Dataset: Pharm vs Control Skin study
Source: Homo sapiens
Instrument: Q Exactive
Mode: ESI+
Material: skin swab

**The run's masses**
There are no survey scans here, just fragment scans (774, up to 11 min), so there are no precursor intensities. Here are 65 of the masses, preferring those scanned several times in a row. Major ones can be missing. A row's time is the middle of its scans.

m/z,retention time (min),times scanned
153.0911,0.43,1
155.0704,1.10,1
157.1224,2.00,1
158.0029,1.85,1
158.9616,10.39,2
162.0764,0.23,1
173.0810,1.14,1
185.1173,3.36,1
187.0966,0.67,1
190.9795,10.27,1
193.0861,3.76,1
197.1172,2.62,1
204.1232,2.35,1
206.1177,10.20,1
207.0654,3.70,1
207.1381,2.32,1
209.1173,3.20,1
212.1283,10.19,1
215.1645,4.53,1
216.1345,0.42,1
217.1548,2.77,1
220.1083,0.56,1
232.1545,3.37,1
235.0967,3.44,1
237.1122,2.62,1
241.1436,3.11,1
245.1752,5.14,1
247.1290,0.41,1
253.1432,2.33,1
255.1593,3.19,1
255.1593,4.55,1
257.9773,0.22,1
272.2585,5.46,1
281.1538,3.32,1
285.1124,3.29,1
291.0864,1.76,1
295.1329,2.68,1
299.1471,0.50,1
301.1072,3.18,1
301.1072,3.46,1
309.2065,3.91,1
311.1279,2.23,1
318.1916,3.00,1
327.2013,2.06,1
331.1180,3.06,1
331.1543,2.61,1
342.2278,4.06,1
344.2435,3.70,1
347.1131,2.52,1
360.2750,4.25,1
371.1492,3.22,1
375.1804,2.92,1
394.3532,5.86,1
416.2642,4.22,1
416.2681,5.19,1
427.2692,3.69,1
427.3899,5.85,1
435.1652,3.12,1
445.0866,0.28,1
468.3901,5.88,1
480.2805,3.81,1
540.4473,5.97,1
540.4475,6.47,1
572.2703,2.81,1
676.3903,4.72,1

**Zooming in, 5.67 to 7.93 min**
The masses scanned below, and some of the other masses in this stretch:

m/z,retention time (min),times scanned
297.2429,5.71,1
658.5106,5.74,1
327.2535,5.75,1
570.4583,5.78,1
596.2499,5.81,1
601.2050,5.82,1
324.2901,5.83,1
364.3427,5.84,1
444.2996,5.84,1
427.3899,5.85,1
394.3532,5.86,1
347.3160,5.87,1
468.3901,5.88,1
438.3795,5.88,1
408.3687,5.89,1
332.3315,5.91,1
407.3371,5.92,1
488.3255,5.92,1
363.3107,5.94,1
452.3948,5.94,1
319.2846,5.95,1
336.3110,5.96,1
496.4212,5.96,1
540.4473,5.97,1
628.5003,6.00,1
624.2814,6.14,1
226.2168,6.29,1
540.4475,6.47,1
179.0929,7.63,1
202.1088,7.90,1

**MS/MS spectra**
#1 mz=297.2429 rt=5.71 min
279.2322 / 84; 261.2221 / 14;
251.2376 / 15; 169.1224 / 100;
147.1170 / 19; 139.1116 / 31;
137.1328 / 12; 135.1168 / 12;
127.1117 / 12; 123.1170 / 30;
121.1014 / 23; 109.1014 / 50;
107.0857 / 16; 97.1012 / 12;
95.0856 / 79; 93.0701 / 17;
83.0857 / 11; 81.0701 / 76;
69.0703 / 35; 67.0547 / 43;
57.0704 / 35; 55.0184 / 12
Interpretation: The ion is C18H33O3+. (p = 1.00).
Assigned peaks:
- 55.0184 C3H3O+
- 57.0704 C4H9+
- 67.0547 C5H7+
- 69.0703 C5H9+
- 81.0701 C6H9+
- 83.0857 C6H11+
- 93.0701 C7H9+
- 95.0856 C7H11+
- 97.1012 C7H13+
- 107.0857 C8H11+
- 109.1014 C8H13+
- 121.1014 C9H13+
- 123.1170 C9H15+
- 127.1117 C8H15O+
- 135.1168 C10H15+
- 137.1328 C10H17+
- 139.1116 C9H15O+
- 147.1170 C11H15+
- 169.1224 C10H17O2+
- 251.2376 C17H31O+ (CH2O2 lost)
- 261.2221 C18H29O+ (2 H2O lost)
- 279.2322 C18H31O2+ (H2O lost)

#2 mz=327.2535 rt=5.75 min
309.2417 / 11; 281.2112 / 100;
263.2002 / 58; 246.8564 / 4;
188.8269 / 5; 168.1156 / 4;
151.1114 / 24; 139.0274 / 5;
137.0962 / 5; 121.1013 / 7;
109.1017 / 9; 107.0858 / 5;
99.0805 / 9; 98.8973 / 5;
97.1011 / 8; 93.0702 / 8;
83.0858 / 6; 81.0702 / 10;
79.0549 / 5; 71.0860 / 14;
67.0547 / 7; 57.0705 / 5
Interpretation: C19H35O4+; most likely C19H34O4 as [M+H]+. No structure assigned. (p = 0.95).
Assigned peaks:
- 57.0705 C4H9+
- 67.0547 C5H7+
- 71.0860 C5H11+
- 79.0549 C6H7+
- 81.0702 C6H9+
- 83.0858 C6H11+
- 93.0702 C7H9+
- 97.1011 C7H13+
- 99.0805 C6H11O+
- 107.0858 C8H11+
- 109.1017 C8H13+
- 121.1013 C9H13+
- 137.0962 C9H13O+
- 151.1114 C10H15O+
- 263.2002 C17H27O2+
- 281.2112 C17H29O3+ (C2H6O lost)

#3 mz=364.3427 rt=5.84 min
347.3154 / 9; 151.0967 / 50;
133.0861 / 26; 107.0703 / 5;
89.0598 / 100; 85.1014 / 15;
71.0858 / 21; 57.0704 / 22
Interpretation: [M+NH4]+ of C20H42O4; a weak lead is 2-[2-(2-tetradecoxyethoxy)ethoxy]ethanol, CCCCCCCCCCCCCCOCCOCCOCCO or something close to it. (p = 0.53).
Chance of each structure for C20H42O4 [M+NH4]+:
- 2-[2-(2-tetradecoxyethoxy)ethoxy]ethanol, CCCCCCCCCCCCCCOCCOCCOCCO 0.39
- something else 0.61
Assigned peaks:
- 57.0704 C4H9+
- 71.0858 C5H11+
- 85.1014 C6H13+
- 107.0703 C4H11O3+
- 151.0967 C6H15O4+
- 347.3154 C20H43O4+ (NH3 lost)

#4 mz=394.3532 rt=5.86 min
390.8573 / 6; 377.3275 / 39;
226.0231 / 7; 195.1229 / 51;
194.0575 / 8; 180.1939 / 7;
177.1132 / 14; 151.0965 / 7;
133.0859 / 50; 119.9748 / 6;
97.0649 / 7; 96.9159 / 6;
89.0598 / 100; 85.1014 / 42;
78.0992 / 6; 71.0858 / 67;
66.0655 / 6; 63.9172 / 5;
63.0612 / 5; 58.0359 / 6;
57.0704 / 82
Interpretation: C21H48NO5+; most likely C21H44O5 as [M+NH4]+. No structure assigned. (p = 0.96).
Assigned peaks:
- 57.0704 C4H9+
- 71.0858 C5H11+
- 85.1014 C6H13+
- 97.0649 C6H9O+
- 151.0965 C6H15O4+
- 195.1229 C8H19O5+
- 377.3275 C21H45O5+ (NH3 lost)

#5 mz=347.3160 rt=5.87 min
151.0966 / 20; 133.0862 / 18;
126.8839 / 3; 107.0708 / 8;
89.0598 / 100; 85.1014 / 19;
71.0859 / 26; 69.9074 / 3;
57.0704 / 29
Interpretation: Appears at about the same time as scan 3, and together they fit one molecule, C20H42O4, as [M+NH4]+ there and [M+H]+ here. So this ion is probably C20H43O4+.
Assigned peaks:
- 57.0704 C4H9+
- 71.0859 C5H11+
- 85.1014 C6H13+
- 107.0708 C4H11O3+
- 151.0966 C6H15O4+

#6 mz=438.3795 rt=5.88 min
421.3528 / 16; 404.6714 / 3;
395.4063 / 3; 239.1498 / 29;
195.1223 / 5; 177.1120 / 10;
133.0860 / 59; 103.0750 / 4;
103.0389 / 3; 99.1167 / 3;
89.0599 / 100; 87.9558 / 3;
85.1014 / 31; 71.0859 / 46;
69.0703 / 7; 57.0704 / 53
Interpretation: C23H52NO6+; most likely C23H48O6 as [M+NH4]+. No structure assigned. (p = 0.98).
Assigned peaks:
- 57.0704 C4H9+
- 69.0703 C5H9+
- 71.0859 C5H11+
- 85.1014 C6H13+
- 195.1223 C8H19O5+
- 239.1498 C10H23O6+
- 421.3528 C23H49O6+ (NH3 lost)

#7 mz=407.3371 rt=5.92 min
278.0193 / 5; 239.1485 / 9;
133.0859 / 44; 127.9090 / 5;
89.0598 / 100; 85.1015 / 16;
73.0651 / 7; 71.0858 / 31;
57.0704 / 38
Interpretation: Formula C22H46O6, ion [M+H]+. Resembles Laureth-5 (CCCCCCCCCCCCOCCOCCOCCOCCOCCO) but not peak for peak; possibly an isomer. Chain isomers are possible.
Assigned peaks:
- 57.0704 C4H9+
- 71.0858 C5H11+
- 73.0651 C4H9O+
- 85.1015 C6H13+
- 239.1485 C10H23O6+

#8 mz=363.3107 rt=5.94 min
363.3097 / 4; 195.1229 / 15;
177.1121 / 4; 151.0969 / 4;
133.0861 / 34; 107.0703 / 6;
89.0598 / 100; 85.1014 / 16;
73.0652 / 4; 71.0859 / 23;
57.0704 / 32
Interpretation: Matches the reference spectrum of 3,6,9,12-Tetraoxatetracosan-1-ol. Formula C20H42O5, ion [M+H]+, structure CCCCCCCCCCCCOCCOCCOCCOCCO. The spectrum does not place double bonds or branches.
Assigned peaks:
- 57.0704 C4H9+
- 71.0859 C5H11+
- 73.0652 C4H9O+
- 85.1014 C6H13+
- 107.0703 C4H11O3+
- 151.0969 C6H15O4+
- 195.1229 C8H19O5+
- 363.3097 C20H43O5+ (precursor)

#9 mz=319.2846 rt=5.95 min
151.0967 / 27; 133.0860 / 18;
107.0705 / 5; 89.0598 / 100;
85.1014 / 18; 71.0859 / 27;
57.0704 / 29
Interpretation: Level 2: Triethylene Glycol Monododecyl Ether | C18H38O4 | [M+H]+ | CCCCCCCCCCCCOCCOCCOCCO Chain, branch and double-bond positions are not determined.
Assigned peaks:
- 57.0704 C4H9+
- 71.0859 C5H11+
- 85.1014 C6H13+
- 107.0705 C4H11O3+
- 151.0967 C6H15O4+

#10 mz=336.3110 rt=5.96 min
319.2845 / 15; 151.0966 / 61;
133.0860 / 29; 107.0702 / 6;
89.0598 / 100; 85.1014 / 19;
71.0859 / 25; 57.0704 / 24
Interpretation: Comes out with scan 9, and together they fit one molecule, C18H38O4, as [M+H]+ there and [M+NH4]+ here. [M+NH4]+ of C18H38O4: Triethylene Glycol Monododecyl Ether, CCCCCCCCCCCCOCCOCCOCCO, or an isomer much like it. (p = 0.93).
Chance of each structure for C18H38O4 [M+NH4]+:
- Triethylene Glycol Monododecyl Ether, CCCCCCCCCCCCOCCOCCOCCO 0.45
- 2-[2-[2-(10-methylundecoxy)ethoxy]ethoxy]ethanol, CC(C)CCCCCCCCCOCCOCCOCCO 0.06
- 2-[2-[2-(3-methylundecoxy)ethoxy]ethoxy]ethanol, CCCCCCCCC(C)CCOCCOCCOCCO 0.05
- 2-[2-[2-(9-methylundecoxy)ethoxy]ethoxy]ethanol, CCC(C)CCCCCCCCOCCOCCOCCO 0.04
- 2-[2-[2-(5-methylundecoxy)ethoxy]ethoxy]ethanol, CCCCCCC(C)CCCCOCCOCCOCCO 0.03
- something else 0.37
Assigned peaks:
- 57.0704 C4H9+
- 71.0859 C5H11+
- 85.1014 C6H13+
- 107.0702 C4H11O3+
- 151.0966 C6H15O4+
- 319.2845 C18H39O4+ (NH3 lost)

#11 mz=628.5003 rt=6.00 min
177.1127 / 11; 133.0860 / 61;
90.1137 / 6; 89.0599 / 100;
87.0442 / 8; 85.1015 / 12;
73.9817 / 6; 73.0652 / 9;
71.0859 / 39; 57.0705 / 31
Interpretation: C32H70NO10+; most likely C32H66O10 as [M+NH4]+. No structure assigned. (p = 0.96).
Chance of each structure for C32H66O10 [M+NH4]+:
- CCCCCCCCCCCCCCOCCOCCOCCOCCOCCOCCOCCOCCOCCO 0.50
- something else 0.50
Assigned peaks:
- 57.0705 C4H9+
- 71.0859 C5H11+
- 73.0652 C4H9O+
- 85.1015 C6H13+
- 87.0442 C4H7O2+
- 89.0599 C4H9O2+
- 133.0860 C6H13O3+
- 177.1127 C8H17O4+

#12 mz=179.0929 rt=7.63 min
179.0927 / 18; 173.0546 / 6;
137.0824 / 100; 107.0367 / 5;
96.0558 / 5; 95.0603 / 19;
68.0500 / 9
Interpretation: The ion is C8H11N4O+. (p = 1.00).
Assigned peaks:
- 68.0500 C4H6N+
- 95.0603 C5H7N2+ (C3H4N2O lost)
- 96.0558 C4H6N3+ (C4H5NO lost)
- 137.0824 C6H9N4+ (C2H2O lost)
- 179.0927 C8H11N4O+ (precursor)

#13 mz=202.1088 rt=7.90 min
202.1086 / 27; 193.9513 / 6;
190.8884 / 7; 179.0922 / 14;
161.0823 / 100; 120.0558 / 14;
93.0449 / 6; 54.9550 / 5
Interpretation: The ion is C10H12N5+. (p = 1.00).
Assigned peaks:
- 93.0449 C5H5N2+
- 120.0558 C6H6N3+ (C4H6N2 lost)
- 161.0823 C8H9N4+ (C2H3N lost)
- 202.1086 C10H12N5+ (precursor)

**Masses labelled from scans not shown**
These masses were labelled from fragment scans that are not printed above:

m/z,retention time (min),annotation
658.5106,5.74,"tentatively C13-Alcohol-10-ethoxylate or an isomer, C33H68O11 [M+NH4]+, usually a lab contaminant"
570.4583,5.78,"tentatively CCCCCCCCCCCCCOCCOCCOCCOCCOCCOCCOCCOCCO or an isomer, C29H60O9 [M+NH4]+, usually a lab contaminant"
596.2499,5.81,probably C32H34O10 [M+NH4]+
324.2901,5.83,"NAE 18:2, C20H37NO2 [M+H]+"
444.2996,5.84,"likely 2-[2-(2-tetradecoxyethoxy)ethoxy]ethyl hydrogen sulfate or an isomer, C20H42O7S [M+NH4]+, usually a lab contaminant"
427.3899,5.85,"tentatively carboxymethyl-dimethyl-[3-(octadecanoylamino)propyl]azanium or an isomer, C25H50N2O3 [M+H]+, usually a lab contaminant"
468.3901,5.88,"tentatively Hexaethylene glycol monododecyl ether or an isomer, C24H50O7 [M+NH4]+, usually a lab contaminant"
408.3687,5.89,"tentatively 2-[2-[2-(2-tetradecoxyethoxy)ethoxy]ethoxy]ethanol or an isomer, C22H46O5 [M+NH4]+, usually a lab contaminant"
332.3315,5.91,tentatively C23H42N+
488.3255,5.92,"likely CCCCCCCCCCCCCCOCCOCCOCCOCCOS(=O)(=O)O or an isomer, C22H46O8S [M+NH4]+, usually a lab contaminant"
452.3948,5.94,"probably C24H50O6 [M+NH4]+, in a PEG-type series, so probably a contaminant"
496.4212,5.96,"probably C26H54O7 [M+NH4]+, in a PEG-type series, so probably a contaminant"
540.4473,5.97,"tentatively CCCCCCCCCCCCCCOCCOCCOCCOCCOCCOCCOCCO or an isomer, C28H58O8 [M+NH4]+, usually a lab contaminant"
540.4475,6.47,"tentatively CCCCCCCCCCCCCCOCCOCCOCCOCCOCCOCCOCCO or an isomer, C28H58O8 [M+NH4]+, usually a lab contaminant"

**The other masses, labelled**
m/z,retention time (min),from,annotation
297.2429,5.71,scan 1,C18H33O3+
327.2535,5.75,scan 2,probably C19H34O4 [M+H]+
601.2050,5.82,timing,probably [M+Na]+ of the molecule that gives 596.2499 (C32H34O10)
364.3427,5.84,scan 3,"tentatively 2-[2-(2-tetradecoxyethoxy)ethoxy]ethanol or an isomer, C20H42O4 [M+NH4]+, usually a lab contaminant"
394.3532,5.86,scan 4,probably C21H44O5 [M+NH4]+
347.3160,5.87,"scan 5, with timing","probably [M+H]+ of the molecule that gives 364.3427 (tentatively 2-[2-(2-tetradecoxyethoxy)ethoxy]ethanol or an isomer), usually a lab contaminant"
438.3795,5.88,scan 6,probably C23H48O6 [M+NH4]+
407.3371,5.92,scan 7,"tentatively Laureth-5 or an isomer, C22H46O6 [M+H]+, usually a lab contaminant"
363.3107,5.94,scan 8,"putatively 3,6,9,12-Tetraoxatetracosan-1-ol or an isomer, C20H42O5 [M+H]+, usually a lab contaminant"
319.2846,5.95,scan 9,"putatively Triethylene Glycol Monododecyl Ether or an isomer, C18H38O4 [M+H]+, usually a lab contaminant"
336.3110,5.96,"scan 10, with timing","probably [M+NH4]+ of the molecule that gives 319.2846 (putatively Triethylene Glycol Monododecyl Ether or an isomer), usually a lab contaminant"
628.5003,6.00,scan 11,"probably C32H66O10 [M+NH4]+, in a PEG-type series, so probably a contaminant"
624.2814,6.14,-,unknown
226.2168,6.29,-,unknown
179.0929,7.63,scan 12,C8H11N4O+
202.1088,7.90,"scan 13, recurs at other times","C10H12N5+ (perhaps background, or a peak's tail)"

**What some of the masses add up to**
- At 5.81 min, 2 masses probably come from one molecule, C32H34O10: 596.2499 [M+NH4]+ and 601.2050 [M+Na]+.
- At 5.84 min, 2 masses probably come from one molecule, tentatively 2-[2-(2-tetradecoxyethoxy)ethoxy]ethanol or an isomer (C20H42O4), usually a lab contaminant: 364.3427 [M+NH4]+ and 347.3160 [M+H]+.
- At 5.95 min, 2 masses probably come from one molecule, putatively Triethylene Glycol Monododecyl Ether or an isomer (C18H38O4), usually a lab contaminant: 319.2846 [M+H]+ and 336.3110 [M+NH4]+.